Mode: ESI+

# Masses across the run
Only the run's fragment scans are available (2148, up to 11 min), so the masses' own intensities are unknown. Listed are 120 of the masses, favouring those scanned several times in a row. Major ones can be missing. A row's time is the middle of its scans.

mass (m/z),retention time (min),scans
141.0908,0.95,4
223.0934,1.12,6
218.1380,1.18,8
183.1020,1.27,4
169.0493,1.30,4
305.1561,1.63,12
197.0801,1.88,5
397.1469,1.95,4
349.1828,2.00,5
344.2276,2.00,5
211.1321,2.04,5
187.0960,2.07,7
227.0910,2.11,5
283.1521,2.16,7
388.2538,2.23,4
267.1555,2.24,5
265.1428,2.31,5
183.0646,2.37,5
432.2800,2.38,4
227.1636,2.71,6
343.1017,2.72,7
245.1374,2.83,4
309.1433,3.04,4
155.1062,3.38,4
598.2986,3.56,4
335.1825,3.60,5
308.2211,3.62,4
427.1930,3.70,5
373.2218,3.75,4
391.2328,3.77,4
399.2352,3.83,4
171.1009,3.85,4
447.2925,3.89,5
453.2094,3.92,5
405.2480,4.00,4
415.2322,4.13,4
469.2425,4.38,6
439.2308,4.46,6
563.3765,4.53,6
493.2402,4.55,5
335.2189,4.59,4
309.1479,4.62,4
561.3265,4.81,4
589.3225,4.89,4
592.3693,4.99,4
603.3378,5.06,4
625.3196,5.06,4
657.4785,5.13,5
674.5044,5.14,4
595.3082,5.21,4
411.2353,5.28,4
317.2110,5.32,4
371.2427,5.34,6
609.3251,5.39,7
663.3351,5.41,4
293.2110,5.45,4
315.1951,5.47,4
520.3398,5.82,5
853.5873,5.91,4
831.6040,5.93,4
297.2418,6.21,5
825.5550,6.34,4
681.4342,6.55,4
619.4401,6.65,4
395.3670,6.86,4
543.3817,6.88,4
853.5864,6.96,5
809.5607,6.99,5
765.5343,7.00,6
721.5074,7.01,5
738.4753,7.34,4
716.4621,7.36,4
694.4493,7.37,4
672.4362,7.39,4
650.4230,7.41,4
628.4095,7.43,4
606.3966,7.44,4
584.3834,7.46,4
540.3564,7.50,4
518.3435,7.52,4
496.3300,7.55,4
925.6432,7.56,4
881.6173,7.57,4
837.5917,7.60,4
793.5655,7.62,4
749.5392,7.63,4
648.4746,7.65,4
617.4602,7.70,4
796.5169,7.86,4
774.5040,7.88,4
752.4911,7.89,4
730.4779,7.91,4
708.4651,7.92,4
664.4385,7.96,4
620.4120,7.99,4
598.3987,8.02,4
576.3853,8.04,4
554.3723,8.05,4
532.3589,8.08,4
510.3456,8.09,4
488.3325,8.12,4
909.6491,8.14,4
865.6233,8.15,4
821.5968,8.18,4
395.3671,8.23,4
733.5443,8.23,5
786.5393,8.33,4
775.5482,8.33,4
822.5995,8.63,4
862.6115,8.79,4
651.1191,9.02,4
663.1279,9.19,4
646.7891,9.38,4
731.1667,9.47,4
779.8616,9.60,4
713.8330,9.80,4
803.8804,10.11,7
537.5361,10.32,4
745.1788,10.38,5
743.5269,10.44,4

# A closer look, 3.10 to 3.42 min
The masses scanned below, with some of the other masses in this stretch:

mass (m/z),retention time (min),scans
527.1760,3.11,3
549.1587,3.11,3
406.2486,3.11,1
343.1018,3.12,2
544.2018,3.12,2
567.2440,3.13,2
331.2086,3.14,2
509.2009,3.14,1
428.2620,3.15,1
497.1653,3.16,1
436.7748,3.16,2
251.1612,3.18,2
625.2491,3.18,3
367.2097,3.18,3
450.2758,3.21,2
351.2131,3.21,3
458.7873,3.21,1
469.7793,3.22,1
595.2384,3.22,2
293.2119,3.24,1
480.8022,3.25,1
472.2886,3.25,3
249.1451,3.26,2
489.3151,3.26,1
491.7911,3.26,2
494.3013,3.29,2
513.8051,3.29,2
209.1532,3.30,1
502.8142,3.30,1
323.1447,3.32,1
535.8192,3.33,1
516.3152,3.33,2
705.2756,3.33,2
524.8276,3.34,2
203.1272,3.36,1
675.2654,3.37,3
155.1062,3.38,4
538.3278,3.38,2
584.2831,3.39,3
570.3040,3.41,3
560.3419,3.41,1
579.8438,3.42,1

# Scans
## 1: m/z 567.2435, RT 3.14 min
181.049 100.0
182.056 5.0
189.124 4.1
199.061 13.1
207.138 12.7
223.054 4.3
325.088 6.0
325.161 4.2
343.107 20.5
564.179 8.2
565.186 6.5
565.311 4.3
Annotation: Tentative composition C28H39O12+. A better scan would help confirm this.
Peaks: 207.138 C13H19O2+; 181.049 C9H9O4+

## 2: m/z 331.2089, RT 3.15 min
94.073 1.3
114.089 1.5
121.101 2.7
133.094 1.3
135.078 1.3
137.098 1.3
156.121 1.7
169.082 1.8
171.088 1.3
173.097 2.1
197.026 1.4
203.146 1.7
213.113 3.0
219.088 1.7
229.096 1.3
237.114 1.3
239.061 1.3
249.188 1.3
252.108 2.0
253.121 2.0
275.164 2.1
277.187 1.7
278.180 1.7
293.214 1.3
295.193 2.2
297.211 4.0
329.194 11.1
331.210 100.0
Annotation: Tentative composition C15H32NaO6+.

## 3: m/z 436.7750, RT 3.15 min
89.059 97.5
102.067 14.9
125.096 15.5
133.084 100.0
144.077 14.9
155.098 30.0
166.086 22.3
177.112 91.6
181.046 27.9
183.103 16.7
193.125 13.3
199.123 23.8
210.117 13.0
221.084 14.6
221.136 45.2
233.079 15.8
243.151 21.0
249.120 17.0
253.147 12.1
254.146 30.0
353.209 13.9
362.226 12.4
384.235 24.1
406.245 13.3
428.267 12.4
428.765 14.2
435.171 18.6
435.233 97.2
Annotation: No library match. Formula: undetermined. Low-mass fragments fit 166.086 C9H12NO2+, 125.096 C8H13O+, 89.059 C4H9O2+.

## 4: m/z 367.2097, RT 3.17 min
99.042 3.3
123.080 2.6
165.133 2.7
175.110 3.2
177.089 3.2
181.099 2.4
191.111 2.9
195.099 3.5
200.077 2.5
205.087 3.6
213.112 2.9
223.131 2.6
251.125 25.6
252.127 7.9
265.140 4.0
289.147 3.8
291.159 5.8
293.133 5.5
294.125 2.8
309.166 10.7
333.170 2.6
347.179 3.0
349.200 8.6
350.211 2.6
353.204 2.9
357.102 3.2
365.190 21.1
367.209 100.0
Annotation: The ion is C18H32NaO6+. A better scan would help confirm this.

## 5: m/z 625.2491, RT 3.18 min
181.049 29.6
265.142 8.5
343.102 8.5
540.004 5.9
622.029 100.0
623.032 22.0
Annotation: Tentative composition C30H41O14+. Much of the strong signal is not assigned to this ion.

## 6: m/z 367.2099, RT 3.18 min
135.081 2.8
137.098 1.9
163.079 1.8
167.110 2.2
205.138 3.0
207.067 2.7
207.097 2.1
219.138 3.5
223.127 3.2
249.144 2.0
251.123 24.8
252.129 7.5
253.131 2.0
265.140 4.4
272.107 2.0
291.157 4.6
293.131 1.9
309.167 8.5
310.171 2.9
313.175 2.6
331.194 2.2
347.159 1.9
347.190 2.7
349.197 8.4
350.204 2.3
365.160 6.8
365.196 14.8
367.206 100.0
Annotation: The ion is C18H32NaO6+. A better scan would help confirm this.

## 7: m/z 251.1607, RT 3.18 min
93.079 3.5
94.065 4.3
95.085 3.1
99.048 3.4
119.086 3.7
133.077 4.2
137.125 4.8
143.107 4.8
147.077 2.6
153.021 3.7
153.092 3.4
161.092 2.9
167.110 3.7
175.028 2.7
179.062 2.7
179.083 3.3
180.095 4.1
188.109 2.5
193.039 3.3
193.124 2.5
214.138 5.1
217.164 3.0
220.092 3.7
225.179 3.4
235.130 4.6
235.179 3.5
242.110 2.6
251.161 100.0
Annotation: Tentative composition C13H24NaO3+. A better scan would help confirm this.

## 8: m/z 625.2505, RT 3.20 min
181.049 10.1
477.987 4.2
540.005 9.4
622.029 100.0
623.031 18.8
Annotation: Tentative composition C30H41O14+. Much of the strong signal is not assigned to this ion.

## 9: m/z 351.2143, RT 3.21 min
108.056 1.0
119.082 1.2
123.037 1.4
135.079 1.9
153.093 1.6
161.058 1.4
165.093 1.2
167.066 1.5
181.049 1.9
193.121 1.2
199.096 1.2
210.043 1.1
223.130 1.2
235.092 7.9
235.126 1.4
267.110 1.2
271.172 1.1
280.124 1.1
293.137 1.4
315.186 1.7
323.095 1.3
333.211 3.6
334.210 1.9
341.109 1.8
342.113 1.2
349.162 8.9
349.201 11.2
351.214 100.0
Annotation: Tentative composition C18H32NaO5+. The call may need more than this one scan.

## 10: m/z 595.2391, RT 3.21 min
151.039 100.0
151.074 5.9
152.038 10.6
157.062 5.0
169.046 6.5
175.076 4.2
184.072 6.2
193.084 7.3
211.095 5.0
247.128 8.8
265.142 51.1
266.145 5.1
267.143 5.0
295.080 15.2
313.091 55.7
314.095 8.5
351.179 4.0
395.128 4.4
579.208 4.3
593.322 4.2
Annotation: Likely formula C29H38O13 ([M+H]+, ion C29H39O13+).
Ranked candidates for C29H38O13 [M+H]+: COc1cc(C(=O)OCC2OC(OC3CC4(C)COC(C)(C3)C4(O)C=CC(C)=CC(=O)O)C(O)C(O)C2O)ccc1O (32%); none of these (68%)
Peaks: 579.208 C28H35O13+ (loss of CH4); 351.179 C19H27O6+; 313.091 C14H17O8+; 295.080 C14H15O7+; 267.143 C11H23O7+; 265.142 C15H21O4+; 211.095 C11H15O4+; 175.076 C11H11O2+; 151.074 C9H11O2+; 151.039 C8H7O3+

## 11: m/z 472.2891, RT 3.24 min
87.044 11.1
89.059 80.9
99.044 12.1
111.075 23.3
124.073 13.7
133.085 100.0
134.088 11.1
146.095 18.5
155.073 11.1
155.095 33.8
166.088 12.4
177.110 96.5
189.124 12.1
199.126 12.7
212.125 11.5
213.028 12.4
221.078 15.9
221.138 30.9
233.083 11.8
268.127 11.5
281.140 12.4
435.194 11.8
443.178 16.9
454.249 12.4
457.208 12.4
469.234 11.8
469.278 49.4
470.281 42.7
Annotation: Tentative composition C24H42NO8+. A better scan would help confirm this.

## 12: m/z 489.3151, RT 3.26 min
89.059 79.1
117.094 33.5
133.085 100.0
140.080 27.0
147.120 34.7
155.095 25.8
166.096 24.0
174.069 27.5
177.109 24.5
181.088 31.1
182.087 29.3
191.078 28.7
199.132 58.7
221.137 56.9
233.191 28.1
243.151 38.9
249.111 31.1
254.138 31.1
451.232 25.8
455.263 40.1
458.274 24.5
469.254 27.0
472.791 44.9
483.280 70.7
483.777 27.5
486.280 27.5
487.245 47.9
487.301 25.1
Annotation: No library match. Formula: undetermined. Low-mass fragments fit 166.096 C8H12N3O+, 89.059 C4H9O2+.

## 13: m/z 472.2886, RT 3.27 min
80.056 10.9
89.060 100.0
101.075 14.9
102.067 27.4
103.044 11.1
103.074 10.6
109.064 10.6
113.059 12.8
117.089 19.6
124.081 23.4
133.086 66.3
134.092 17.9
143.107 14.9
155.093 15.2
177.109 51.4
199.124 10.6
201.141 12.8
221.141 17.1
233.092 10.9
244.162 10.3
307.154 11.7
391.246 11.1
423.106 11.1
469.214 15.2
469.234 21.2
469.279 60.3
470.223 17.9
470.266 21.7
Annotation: Tentative composition C24H42NO8+. A better scan would help confirm this.

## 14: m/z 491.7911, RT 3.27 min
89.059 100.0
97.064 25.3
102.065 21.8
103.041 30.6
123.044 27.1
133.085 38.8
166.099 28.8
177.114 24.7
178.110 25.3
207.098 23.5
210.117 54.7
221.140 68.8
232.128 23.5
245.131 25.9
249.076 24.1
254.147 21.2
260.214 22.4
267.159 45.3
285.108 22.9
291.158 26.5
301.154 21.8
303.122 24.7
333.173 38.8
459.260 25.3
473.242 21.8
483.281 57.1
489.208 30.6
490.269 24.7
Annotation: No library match. Formula: undetermined. Low-mass fragments fit 123.044 C7H7O2+, 102.065 C3H8N3O+, 89.059 C4H9O2+.

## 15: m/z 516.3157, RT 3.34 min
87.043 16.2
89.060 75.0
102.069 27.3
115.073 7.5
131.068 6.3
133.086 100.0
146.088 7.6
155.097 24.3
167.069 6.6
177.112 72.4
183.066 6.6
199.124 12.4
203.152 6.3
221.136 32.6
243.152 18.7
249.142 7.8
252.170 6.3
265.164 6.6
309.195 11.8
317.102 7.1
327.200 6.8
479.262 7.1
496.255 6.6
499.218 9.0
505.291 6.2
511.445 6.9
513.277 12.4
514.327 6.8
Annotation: Tentative composition C26H46NO9+. A better scan would help confirm this.
Peaks: 327.200 C14H31O8+; 265.164 C12H25O6+; 177.112 C8H17O4+; 167.069 C9H11O3+; 133.086 C6H13O3+; 89.060 C4H9O2+

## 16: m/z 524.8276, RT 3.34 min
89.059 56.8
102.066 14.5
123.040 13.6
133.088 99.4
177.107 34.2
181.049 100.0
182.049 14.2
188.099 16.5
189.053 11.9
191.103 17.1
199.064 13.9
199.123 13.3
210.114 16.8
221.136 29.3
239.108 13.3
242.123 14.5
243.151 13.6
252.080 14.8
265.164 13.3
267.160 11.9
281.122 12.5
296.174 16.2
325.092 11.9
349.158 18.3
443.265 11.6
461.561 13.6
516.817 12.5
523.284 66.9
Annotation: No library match. Formula: undetermined. Low-mass fragments fit 102.066 C3H8N3O+, 89.059 C4H9O2+.

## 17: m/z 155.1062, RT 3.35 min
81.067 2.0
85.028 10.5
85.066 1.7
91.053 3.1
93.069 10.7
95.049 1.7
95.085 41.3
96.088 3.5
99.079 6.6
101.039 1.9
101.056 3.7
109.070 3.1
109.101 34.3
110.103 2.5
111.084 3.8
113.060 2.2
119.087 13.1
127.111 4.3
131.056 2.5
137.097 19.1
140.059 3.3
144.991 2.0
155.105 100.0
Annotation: Likely formula C9H14O2 ([M+H]+, ion C9H15O2+). A better scan would help confirm this.
Ranked candidates for C9H14O2 [M+H]+: 5-pent-1-enyloxolan-2-one, CCCC=CC1CCC(=O)O1 (13%); 5-(3-methylbut-1-enyl)oxolan-2-one, CC(C)C=CC1CCC(=O)O1 (4%); none of these (83%)
Peaks: 155.105 C9H15O2+ (precursor); 127.111 C8H15O+ (loss of CO); 113.060 C6H9O2+ (loss of C3H6); 109.101 C8H13+ (loss of CH2O2); 95.085 C7H11+ (loss of C2H4O2); 95.049 C6H7O+ (loss of C3H8O); 93.069 C7H9+ (loss of C2H6O2); 91.053 C7H7+; 85.028 C4H5O2+ (loss of C5H10)

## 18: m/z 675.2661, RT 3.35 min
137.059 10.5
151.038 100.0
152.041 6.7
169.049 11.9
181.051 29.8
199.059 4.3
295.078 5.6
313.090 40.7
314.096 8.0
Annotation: Tentatively COc1cc(CC(CO)C(CO)Cc2ccc(OC3OC(COC(=O)c4ccc(O)c(OC)c4)C(O)C(O)C3O)c(OC)c2)ccc1O or a related isomer (C34H42O14, [M+H]+). Class: Lignan glycosides.
Peaks: 313.090 C14H17O8+; 199.059 C9H11O5+; 169.049 C8H9O4+; 151.038 C8H7O3+; 137.059 C8H9O2+

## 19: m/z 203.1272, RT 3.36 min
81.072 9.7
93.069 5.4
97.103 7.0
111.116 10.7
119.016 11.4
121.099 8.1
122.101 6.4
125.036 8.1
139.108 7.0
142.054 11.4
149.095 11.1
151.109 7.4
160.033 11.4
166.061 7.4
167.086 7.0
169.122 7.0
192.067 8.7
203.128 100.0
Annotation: The ion is C10H19O4+. A better scan would help confirm this.

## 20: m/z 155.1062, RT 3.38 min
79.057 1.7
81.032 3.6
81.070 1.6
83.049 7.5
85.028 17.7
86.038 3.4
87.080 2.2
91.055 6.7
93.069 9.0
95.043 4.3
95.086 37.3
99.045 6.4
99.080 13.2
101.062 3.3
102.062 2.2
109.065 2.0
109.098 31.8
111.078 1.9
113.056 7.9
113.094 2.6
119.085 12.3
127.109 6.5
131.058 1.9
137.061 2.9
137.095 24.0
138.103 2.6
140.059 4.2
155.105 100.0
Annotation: Likely formula C9H14O2 ([M+H]+, ion C9H15O2+).
Ranked candidates for C9H14O2 [M+H]+: 5-pent-1-enyloxolan-2-one, CCCC=CC1CCC(=O)O1 (14%); 5-(3-methylbut-1-enyl)oxolan-2-one, CC(C)C=CC1CCC(=O)O1 (4%); none of these (82%)
Peaks: 155.105 C9H15O2+ (precursor); 137.095 C9H13O+ (loss of H2O); 119.085 C9H11+ (loss of 2 H2O); 109.065 C7H9O+ (loss of C2H6O); 99.080 C6H11O+ (loss of C3H4O); 95.086 C7H11+ (loss of C2H4O2); 93.069 C7H9+ (loss of C2H6O2); 87.080 C5H11O+ (loss of C4H4O); 85.028 C4H5O2+ (loss of C5H10); 83.049 C5H7O+ (loss of C4H8O); 81.070 C6H9+ (loss of C3H6O2)

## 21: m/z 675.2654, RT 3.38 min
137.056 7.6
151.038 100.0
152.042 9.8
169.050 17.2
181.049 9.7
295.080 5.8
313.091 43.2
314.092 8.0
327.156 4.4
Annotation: Tentatively COc1cc(CC(CO)C(CO)Cc2ccc(OC3OC(COC(=O)c4ccc(O)c(OC)c4)C(O)C(O)C3O)c(OC)c2)ccc1O or a related isomer (C34H42O14, [M+H]+).
Ranked candidates for C34H42O14 [M+H]+: COc1cc(CC(CO)C(CO)Cc2ccc(OC3OC(COC(=O)c4ccc(O)c(OC)c4)C(O)C(O)C3O)c(OC)c2)ccc1O (41%); none of these (59%)
Peaks: 313.091 C14H17O8+; 295.080 C14H15O7+; 181.049 C9H9O4+; 169.050 C8H9O4+; 151.038 C8H7O3+

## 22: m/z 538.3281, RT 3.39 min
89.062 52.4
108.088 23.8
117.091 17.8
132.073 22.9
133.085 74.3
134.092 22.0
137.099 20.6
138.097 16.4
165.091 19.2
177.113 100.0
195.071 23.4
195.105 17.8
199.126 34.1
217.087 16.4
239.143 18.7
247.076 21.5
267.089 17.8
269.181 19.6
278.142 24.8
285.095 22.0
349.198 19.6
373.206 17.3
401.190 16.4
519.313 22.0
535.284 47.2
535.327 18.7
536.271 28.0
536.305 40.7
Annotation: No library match. Formula: undetermined. Low-mass fragments fit 165.091 C10H13O2+, 117.091 C6H13O2+.

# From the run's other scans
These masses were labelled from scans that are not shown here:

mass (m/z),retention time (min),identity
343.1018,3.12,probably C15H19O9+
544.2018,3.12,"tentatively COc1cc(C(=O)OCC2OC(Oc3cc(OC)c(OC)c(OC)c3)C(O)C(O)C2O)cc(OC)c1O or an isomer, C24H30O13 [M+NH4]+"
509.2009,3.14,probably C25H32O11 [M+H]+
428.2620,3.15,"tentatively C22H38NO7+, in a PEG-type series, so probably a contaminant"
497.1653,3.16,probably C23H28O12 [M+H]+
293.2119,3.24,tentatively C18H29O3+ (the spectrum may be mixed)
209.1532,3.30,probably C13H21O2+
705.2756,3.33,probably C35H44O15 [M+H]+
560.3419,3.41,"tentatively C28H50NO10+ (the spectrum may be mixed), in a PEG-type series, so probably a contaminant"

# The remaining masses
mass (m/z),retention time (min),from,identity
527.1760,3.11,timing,probably [M+H]+ of the molecule that gives 544.2018 (C24H30O13)
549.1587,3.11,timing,probably [M+Na]+ of the molecule that gives 544.2018 (C24H30O13)
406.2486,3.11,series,"probably an ethoxylated polymer, one of a series with steps of C2H4O"
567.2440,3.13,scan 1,tentatively C28H39O12+
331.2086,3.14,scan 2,tentatively C15H32NaO6+
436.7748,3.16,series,"probably an ethoxylated polymer, one of a series with steps of C2H4O"
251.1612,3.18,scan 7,tentatively C13H24NaO3+
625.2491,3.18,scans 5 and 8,tentatively C30H41O14+ (the spectrum may be mixed)
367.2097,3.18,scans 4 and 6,probably C18H32NaO6+
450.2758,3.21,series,"probably an ethoxylated polymer, one of a series with steps of C2H4O"
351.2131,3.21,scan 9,tentatively C18H32NaO5+
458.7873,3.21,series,"probably an ethoxylated polymer, one of a series with steps of C2H4O"
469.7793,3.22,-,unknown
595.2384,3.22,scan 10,probably C29H38O13 [M+H]+
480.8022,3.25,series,"probably an ethoxylated polymer, one of a series with steps of C2H4O"
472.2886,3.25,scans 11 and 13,"tentatively C24H42NO8+, in a PEG-type series, so probably a contaminant"
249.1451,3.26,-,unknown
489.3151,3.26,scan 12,unknown
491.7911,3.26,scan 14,unknown
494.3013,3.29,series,"probably an ethoxylated polymer, one of a series with steps of C2H4O"
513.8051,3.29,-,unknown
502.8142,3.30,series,"probably an ethoxylated polymer, one of a series with steps of C2H4O"
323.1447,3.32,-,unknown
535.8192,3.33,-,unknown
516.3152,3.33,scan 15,"tentatively C26H46NO9+, in a PEG-type series, so probably a contaminant"
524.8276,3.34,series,"probably an ethoxylated polymer, one of a series with steps of C2H4O"
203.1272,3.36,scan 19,probably C10H19O4+
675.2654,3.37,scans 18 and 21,"tentatively COc1cc(CC(CO)C(CO)Cc2ccc(OC3OC(COC(=O)c4ccc(O)c(OC)c4)C(O)C(O)C3O)c(OC)c2)ccc1O or an isomer, C34H42O14 [M+H]+"
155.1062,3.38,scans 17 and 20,probably C9H14O2 [M+H]+
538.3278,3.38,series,"probably an ethoxylated polymer, one of a series with steps of C2H4O"
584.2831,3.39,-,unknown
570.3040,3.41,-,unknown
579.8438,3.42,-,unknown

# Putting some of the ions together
- At 3.12 min, 3 masses probably come from one molecule, tentatively COc1cc(C(=O)OCC2OC(Oc3cc(OC)c(OC)c(OC)c3)C(O)C(O)C2O)cc(OC)c1O or an isomer (C24H30O13): 544.2018 [M+NH4]+, 527.1760 [M+H]+ and 549.1587 [M+Na]+.